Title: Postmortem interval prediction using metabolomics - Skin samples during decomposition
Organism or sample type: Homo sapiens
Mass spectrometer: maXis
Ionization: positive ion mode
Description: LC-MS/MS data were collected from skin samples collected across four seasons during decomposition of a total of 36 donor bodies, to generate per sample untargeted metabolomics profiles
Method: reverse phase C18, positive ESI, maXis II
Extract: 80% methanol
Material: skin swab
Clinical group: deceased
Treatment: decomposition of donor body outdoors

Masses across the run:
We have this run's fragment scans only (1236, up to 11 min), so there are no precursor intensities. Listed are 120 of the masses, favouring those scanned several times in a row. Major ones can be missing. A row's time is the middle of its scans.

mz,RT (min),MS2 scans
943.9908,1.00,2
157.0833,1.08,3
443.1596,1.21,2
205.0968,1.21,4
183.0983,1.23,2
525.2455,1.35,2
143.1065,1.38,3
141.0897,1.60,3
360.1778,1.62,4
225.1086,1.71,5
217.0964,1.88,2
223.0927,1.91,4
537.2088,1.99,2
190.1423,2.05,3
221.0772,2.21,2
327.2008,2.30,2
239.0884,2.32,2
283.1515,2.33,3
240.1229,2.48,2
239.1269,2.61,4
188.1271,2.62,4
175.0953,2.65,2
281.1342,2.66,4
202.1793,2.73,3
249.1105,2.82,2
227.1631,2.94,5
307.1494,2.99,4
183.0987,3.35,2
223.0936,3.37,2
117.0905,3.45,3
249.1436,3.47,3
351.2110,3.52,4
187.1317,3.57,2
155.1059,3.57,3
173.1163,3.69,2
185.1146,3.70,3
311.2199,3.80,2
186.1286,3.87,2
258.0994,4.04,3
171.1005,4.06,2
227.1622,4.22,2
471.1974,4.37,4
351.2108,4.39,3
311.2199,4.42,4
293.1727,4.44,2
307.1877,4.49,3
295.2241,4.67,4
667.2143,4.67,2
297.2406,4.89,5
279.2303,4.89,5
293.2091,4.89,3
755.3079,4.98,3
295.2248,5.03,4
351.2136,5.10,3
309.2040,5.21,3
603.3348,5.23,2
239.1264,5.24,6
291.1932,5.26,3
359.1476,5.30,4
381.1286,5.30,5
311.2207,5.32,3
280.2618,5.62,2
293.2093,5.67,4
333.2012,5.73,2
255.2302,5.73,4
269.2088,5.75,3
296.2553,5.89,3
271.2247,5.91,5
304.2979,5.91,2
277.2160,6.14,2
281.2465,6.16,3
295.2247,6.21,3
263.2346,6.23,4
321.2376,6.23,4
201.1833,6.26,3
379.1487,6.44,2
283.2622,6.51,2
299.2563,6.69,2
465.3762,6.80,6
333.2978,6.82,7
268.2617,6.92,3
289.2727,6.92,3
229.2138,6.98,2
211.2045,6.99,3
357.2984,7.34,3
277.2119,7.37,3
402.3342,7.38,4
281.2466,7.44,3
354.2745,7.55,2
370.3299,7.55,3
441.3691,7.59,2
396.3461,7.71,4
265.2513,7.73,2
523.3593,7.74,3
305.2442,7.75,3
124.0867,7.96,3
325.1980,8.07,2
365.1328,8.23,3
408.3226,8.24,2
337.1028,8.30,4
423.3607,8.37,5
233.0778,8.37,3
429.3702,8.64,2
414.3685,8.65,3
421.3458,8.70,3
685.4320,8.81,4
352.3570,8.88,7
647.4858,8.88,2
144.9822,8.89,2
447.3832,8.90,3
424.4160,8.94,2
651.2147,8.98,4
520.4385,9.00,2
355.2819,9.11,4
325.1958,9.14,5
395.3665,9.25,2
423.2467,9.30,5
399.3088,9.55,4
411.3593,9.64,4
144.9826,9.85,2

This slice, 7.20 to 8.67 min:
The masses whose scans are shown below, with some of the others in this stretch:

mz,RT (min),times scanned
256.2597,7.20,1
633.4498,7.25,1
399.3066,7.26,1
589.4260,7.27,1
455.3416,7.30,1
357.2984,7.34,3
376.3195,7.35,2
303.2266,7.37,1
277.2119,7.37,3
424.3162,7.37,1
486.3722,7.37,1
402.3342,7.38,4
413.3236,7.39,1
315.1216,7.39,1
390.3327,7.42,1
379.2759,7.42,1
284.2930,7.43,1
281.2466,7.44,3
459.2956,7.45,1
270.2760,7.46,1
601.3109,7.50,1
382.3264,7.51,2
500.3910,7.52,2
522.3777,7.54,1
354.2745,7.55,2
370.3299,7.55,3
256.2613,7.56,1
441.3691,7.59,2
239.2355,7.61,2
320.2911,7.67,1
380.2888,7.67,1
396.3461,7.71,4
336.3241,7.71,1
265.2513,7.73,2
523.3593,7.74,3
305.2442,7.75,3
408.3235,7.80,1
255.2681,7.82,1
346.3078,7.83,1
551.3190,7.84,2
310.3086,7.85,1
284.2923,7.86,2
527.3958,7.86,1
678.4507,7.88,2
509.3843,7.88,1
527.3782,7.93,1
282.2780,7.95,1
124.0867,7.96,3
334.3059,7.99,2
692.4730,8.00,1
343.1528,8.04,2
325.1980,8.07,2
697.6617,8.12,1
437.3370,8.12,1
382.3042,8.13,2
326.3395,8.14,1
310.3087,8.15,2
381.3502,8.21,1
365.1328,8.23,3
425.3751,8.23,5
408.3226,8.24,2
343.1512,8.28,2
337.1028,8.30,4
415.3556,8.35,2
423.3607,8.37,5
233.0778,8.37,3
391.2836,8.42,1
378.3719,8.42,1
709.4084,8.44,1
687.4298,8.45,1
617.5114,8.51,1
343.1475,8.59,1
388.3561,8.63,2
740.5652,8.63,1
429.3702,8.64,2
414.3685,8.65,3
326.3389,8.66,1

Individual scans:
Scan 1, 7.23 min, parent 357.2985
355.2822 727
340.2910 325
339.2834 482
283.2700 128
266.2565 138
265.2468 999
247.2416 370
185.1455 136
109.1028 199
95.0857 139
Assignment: Ion formula C21H41O4+; adduct and structure open.

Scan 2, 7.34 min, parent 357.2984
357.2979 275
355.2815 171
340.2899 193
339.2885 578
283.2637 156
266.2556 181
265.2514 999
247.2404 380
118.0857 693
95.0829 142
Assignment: Likely formula C21H40O4 ([M+H]+, ion C21H41O4+). (p = 0.97).
Annotated peaks:
- 247.2404: C18H31+
- 265.2514: C18H33O+ (C3H8O3 lost)
- 283.2637: C18H35O2+ (C3H6O2 lost)
- 339.2885: C21H39O3+ (H2O lost)
- 357.2979: precursor

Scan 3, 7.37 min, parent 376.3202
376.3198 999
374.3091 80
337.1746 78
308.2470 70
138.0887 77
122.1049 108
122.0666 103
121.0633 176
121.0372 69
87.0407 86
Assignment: Best ion formula, uncertain: C24H42NO2+.

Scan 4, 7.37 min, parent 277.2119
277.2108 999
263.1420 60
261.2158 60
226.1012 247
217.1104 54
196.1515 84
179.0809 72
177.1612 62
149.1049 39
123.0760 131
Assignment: Ion formula C16H30NaO2+; adduct and structure open. This ion alone may not settle the call.

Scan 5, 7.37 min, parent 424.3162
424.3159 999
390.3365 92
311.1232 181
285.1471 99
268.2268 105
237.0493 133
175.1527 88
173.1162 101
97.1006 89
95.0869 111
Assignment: Best ion formula, uncertain: C26H43NNaO2+. This ion alone may not settle the call.

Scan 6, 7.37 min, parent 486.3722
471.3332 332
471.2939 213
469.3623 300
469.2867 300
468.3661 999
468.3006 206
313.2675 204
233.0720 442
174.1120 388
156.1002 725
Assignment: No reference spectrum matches. No confident formula. Precursor loses H2O to 468.3661.

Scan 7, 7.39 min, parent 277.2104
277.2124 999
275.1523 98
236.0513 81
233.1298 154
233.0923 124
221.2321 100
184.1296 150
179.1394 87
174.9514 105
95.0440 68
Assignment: Best ion formula, uncertain: C16H30NaO2+. This ion alone may not settle the call.

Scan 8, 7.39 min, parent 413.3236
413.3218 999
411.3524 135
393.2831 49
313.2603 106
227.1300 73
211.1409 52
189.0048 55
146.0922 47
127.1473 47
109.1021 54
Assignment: Best ion formula, uncertain: C22H46NaO5+. This ion alone may not settle the call.

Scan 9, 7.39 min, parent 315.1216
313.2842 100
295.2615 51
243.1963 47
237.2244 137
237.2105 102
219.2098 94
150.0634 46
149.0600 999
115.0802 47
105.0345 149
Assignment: [M+H]+ of C18H18O5; best candidate, uncertain: Diethylene glycol dibenzoate, O=C(OCCOCCOC(=O)c1ccccc1)c1ccccc1. (p = 0.54).
Annotated peaks:
- 105.0345: C7H5O+
- 149.0600: C9H9O2+
Chance of each structure for C18H18O5 [M+H]+:
- Diethylene glycol dibenzoate, O=C(OCCOCCOC(=O)c1ccccc1)c1ccccc1, p=0.54
- other, p=0.46

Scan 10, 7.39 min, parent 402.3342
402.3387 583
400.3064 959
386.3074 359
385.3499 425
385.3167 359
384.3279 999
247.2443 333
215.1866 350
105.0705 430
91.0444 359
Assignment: Ion formula C26H44NO2+; adduct and structure open. This scan alone may not settle the call.

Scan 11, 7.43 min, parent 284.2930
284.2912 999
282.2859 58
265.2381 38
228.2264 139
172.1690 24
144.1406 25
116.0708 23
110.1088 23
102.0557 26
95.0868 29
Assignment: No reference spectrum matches. No confident formula.

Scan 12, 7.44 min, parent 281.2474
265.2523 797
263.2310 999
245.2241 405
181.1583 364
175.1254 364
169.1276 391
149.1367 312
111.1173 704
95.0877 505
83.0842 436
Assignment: Best ion formula, uncertain: C18H33O2+. Some main peaks are unassigned, so the spectrum may be mixed.

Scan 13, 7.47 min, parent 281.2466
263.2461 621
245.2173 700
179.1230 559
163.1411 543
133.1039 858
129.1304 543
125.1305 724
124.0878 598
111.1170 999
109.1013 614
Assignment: Best ion formula, uncertain: C18H33O2+. Some main peaks are unassigned, so the spectrum may be mixed.

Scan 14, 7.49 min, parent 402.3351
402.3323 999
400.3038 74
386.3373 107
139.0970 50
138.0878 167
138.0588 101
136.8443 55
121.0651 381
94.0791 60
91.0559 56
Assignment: Likely formula C26H43NO2 ([M+H]+, ion C26H44NO2+).

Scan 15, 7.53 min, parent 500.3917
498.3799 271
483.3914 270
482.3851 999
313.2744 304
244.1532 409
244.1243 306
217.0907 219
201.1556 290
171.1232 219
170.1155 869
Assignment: Best ion formula, uncertain: C28H54NO6+. Some main peaks are unassigned, so the spectrum may be mixed.

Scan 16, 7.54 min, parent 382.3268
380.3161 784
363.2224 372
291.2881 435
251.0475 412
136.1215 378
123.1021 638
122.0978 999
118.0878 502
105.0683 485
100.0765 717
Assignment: Best ion formula, uncertain: C23H44NO3+. This scan alone may not settle the call.

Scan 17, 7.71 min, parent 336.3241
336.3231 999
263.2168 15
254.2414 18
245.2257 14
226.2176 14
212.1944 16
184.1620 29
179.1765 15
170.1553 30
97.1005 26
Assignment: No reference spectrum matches. No confident formula. Low-mass fragments fit 97.1005 C7H13+.

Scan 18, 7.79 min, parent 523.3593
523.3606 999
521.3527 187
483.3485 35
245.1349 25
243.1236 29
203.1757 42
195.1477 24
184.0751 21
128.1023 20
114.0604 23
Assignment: Ion formula C28H52NaO7+; adduct and structure open. This ion alone may not settle the call.

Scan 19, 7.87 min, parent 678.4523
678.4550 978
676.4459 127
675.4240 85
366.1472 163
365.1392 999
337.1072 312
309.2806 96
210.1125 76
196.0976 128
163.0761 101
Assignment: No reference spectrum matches. Tentative formulas, best first: C38H64NO9+, score 0.12.

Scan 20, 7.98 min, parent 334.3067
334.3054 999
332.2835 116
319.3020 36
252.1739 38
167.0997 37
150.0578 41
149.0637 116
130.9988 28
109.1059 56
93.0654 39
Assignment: Best ion formula, uncertain: C20H41NNaO+. This ion alone may not settle the call.

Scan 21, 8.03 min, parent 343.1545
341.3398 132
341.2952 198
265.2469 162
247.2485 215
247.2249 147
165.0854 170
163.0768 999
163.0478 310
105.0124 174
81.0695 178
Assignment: Ion formula C20H23O5+; adduct and structure open. This scan alone may not settle the call. Some main peaks are unassigned, so the spectrum may be mixed.

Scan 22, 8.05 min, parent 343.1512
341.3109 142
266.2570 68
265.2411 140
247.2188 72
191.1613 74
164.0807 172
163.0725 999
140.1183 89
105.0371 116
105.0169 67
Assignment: Best ion formula, uncertain: C20H23O5+. Some main peaks are unassigned, so the spectrum may be mixed.

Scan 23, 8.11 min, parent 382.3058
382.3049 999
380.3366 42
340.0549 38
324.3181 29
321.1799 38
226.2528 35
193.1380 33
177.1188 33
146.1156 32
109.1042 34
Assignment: Ion formula C24H41NNaO+; adduct and structure open. This ion alone may not settle the call.

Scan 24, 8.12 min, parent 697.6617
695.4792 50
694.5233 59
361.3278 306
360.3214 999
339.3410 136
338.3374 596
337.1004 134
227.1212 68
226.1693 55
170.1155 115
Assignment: Likely formula C22H43NO ([2M+Na]+, ion C44H86N2NaO2+). This ion alone may not settle the call. (p = 0.85).
Annotated peaks:
- 170.1155: C7H17NNaO2+
- 360.3214: C22H43NNaO+

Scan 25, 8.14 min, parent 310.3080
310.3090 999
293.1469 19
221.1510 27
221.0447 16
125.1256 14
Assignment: Best ion formula, uncertain: C20H40NO+. This scan alone may not settle the call.

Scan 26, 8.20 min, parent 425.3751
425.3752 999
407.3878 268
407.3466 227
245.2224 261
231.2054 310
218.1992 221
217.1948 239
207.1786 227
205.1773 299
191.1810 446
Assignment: Ion formula C30H49O+; adduct and structure open. This scan alone may not settle the call. Some main peaks are unassigned, so the spectrum may be mixed.

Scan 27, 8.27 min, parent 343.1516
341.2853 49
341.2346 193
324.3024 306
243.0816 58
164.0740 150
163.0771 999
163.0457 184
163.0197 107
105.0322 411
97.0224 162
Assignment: [M+H]+ of C20H22O5; best candidate, uncertain: Di(propylene glycol) dibenzoate, CC(COCC(C)OC(=O)c1ccccc1)OC(=O)c1ccccc1. (p = 0.51).
Annotated peaks:
- 105.0322: C7H5O+
- 163.0771: C10H11O2+
- 243.0816: C18H11O+
Chance of each structure for C20H22O5 [M+H]+:
- Di(propylene glycol) dibenzoate, CC(COCC(C)OC(=O)c1ccccc1)OC(=O)c1ccccc1, p=0.51
- 3-(3-benzoyloxypropoxy)propyl benzoate, O=C(OCCCOCCCOC(=O)c1ccccc1)c1ccccc1, p=0.11
- 2-(2-benzoyloxypropoxy)propyl benzoate, CC(COC(=O)c1ccccc1)OCC(C)OC(=O)c1ccccc1, p=0.09
- 3-(2-benzoyloxypropoxy)propyl benzoate, CC(COCCCOC(=O)c1ccccc1)OC(=O)c1ccccc1, p=0.08
- other, p=0.21

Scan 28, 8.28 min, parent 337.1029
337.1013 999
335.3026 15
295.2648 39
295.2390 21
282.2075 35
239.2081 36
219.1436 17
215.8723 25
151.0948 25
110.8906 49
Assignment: Best ion formula, uncertain: C18H18NaO5+. This ion alone may not settle the call.

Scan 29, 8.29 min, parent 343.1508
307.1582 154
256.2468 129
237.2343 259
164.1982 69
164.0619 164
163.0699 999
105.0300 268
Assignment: Likely Di(propylene glycol) dibenzoate, CC(COCC(C)OC(=O)c1ccccc1)OC(=O)c1ccccc1 (C20H22O5, [M+H]+). Some main peaks are unassigned, so the spectrum may be mixed.

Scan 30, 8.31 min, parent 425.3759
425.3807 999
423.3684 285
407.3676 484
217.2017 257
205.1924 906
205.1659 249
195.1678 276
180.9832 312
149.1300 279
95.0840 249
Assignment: Best ion formula, uncertain: C30H49O+. Some main peaks are unassigned, so the spectrum may be mixed.

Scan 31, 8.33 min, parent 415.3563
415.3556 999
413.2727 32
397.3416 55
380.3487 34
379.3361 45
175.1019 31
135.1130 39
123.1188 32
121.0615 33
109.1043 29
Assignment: Best ion formula, uncertain: C28H47O2+. This scan alone may not settle the call.

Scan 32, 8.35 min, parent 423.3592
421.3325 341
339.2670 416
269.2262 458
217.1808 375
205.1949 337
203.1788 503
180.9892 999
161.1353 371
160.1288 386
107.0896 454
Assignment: Best ion formula, uncertain: C30H47O+. This scan alone may not settle the call. Some main peaks are unassigned, so the spectrum may be mixed.

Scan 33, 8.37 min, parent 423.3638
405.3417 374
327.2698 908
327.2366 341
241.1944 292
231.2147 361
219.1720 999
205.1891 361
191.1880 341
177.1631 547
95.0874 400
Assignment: Best ion formula, uncertain: C30H47O+. This scan alone may not settle the call.

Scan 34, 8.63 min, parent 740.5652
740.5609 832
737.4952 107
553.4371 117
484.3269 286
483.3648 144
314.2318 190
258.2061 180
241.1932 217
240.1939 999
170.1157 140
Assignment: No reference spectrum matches. Tentative formulas, best first: C40H79NNaO9+, score 0.11.

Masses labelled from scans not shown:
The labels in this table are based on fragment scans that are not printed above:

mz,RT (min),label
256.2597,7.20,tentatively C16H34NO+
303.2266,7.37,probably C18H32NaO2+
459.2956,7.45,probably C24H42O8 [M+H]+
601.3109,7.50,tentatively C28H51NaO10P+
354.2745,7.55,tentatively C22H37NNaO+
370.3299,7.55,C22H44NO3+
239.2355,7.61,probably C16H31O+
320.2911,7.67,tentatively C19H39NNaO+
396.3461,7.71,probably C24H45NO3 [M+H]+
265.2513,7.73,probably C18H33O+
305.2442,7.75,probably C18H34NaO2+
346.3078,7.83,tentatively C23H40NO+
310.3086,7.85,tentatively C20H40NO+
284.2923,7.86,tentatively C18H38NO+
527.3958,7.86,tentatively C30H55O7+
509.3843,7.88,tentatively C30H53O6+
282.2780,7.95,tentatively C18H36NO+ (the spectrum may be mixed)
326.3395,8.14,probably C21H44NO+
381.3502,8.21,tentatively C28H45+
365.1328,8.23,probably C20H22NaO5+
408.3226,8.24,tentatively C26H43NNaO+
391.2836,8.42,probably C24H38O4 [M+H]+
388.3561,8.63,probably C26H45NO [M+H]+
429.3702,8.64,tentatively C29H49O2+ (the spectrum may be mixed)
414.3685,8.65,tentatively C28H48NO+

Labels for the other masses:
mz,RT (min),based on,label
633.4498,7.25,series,"probably a PEG-type polymer or detergent, in a series 44.026 Da apart in neutral mass"
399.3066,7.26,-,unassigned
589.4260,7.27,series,"probably a PEG-type polymer or detergent, in a series 44.026 Da apart in neutral mass"
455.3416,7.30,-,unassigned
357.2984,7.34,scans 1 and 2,probably C21H40O4 [M+H]+
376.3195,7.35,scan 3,tentatively C24H42NO2+
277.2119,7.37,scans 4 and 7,probably C16H30NaO2+
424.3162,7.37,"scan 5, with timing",probably [M+Na]+ of the molecule that gives 402.3342 (C26H43NO2)
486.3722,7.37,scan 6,unassigned
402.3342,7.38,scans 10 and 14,probably C26H43NO2 [M+H]+
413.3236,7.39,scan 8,"tentatively C22H46NaO5+, in a PEG-type series, so probably a contaminant"
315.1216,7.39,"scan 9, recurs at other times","tentatively Diethylene glycol dibenzoate, C18H18O5 [M+H]+, usually a lab contaminant (perhaps background, or a peak's tail)"
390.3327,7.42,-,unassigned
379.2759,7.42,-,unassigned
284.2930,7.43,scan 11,unassigned
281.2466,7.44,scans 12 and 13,tentatively C18H33O2+ (the spectrum may be mixed)
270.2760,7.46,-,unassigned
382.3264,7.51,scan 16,tentatively C23H44NO3+
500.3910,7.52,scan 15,tentatively C28H54NO6+ (the spectrum may be mixed)
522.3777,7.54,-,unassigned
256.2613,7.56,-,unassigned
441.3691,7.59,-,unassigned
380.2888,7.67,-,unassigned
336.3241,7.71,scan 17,unassigned
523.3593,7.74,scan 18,probably C28H52NaO7+
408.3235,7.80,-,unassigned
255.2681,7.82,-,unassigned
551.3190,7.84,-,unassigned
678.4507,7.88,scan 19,unassigned
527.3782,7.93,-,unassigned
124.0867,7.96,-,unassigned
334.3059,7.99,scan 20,tentatively C20H41NNaO+
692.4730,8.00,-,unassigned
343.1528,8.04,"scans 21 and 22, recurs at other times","probably C20H23O5+ (the spectrum may be mixed) (perhaps background, or a peak's tail)"
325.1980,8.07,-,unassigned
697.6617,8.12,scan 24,probably C22H43NO [2M+Na]+
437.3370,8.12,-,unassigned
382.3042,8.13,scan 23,probably C24H41NNaO+
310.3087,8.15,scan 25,tentatively C20H40NO+
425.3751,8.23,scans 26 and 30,probably C30H49O+ (the spectrum may be mixed)
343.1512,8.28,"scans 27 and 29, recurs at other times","likely Di(propylene glycol) dibenzoate, C20H22O5 [M+H]+ (the spectrum may be mixed), usually a lab contaminant (perhaps background, or a peak's tail)"
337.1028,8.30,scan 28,tentatively C18H18NaO5+
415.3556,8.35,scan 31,tentatively C28H47O2+
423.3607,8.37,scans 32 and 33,tentatively C30H47O+ (the spectrum may be mixed)
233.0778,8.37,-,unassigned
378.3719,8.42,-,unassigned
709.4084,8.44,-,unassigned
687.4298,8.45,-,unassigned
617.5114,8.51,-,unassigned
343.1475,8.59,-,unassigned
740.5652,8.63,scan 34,unassigned
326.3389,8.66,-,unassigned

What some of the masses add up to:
- At 7.38 min, 2 masses probably come from one molecule, C26H43NO2: 402.3342 [M+H]+ and 424.3162 [M+Na]+.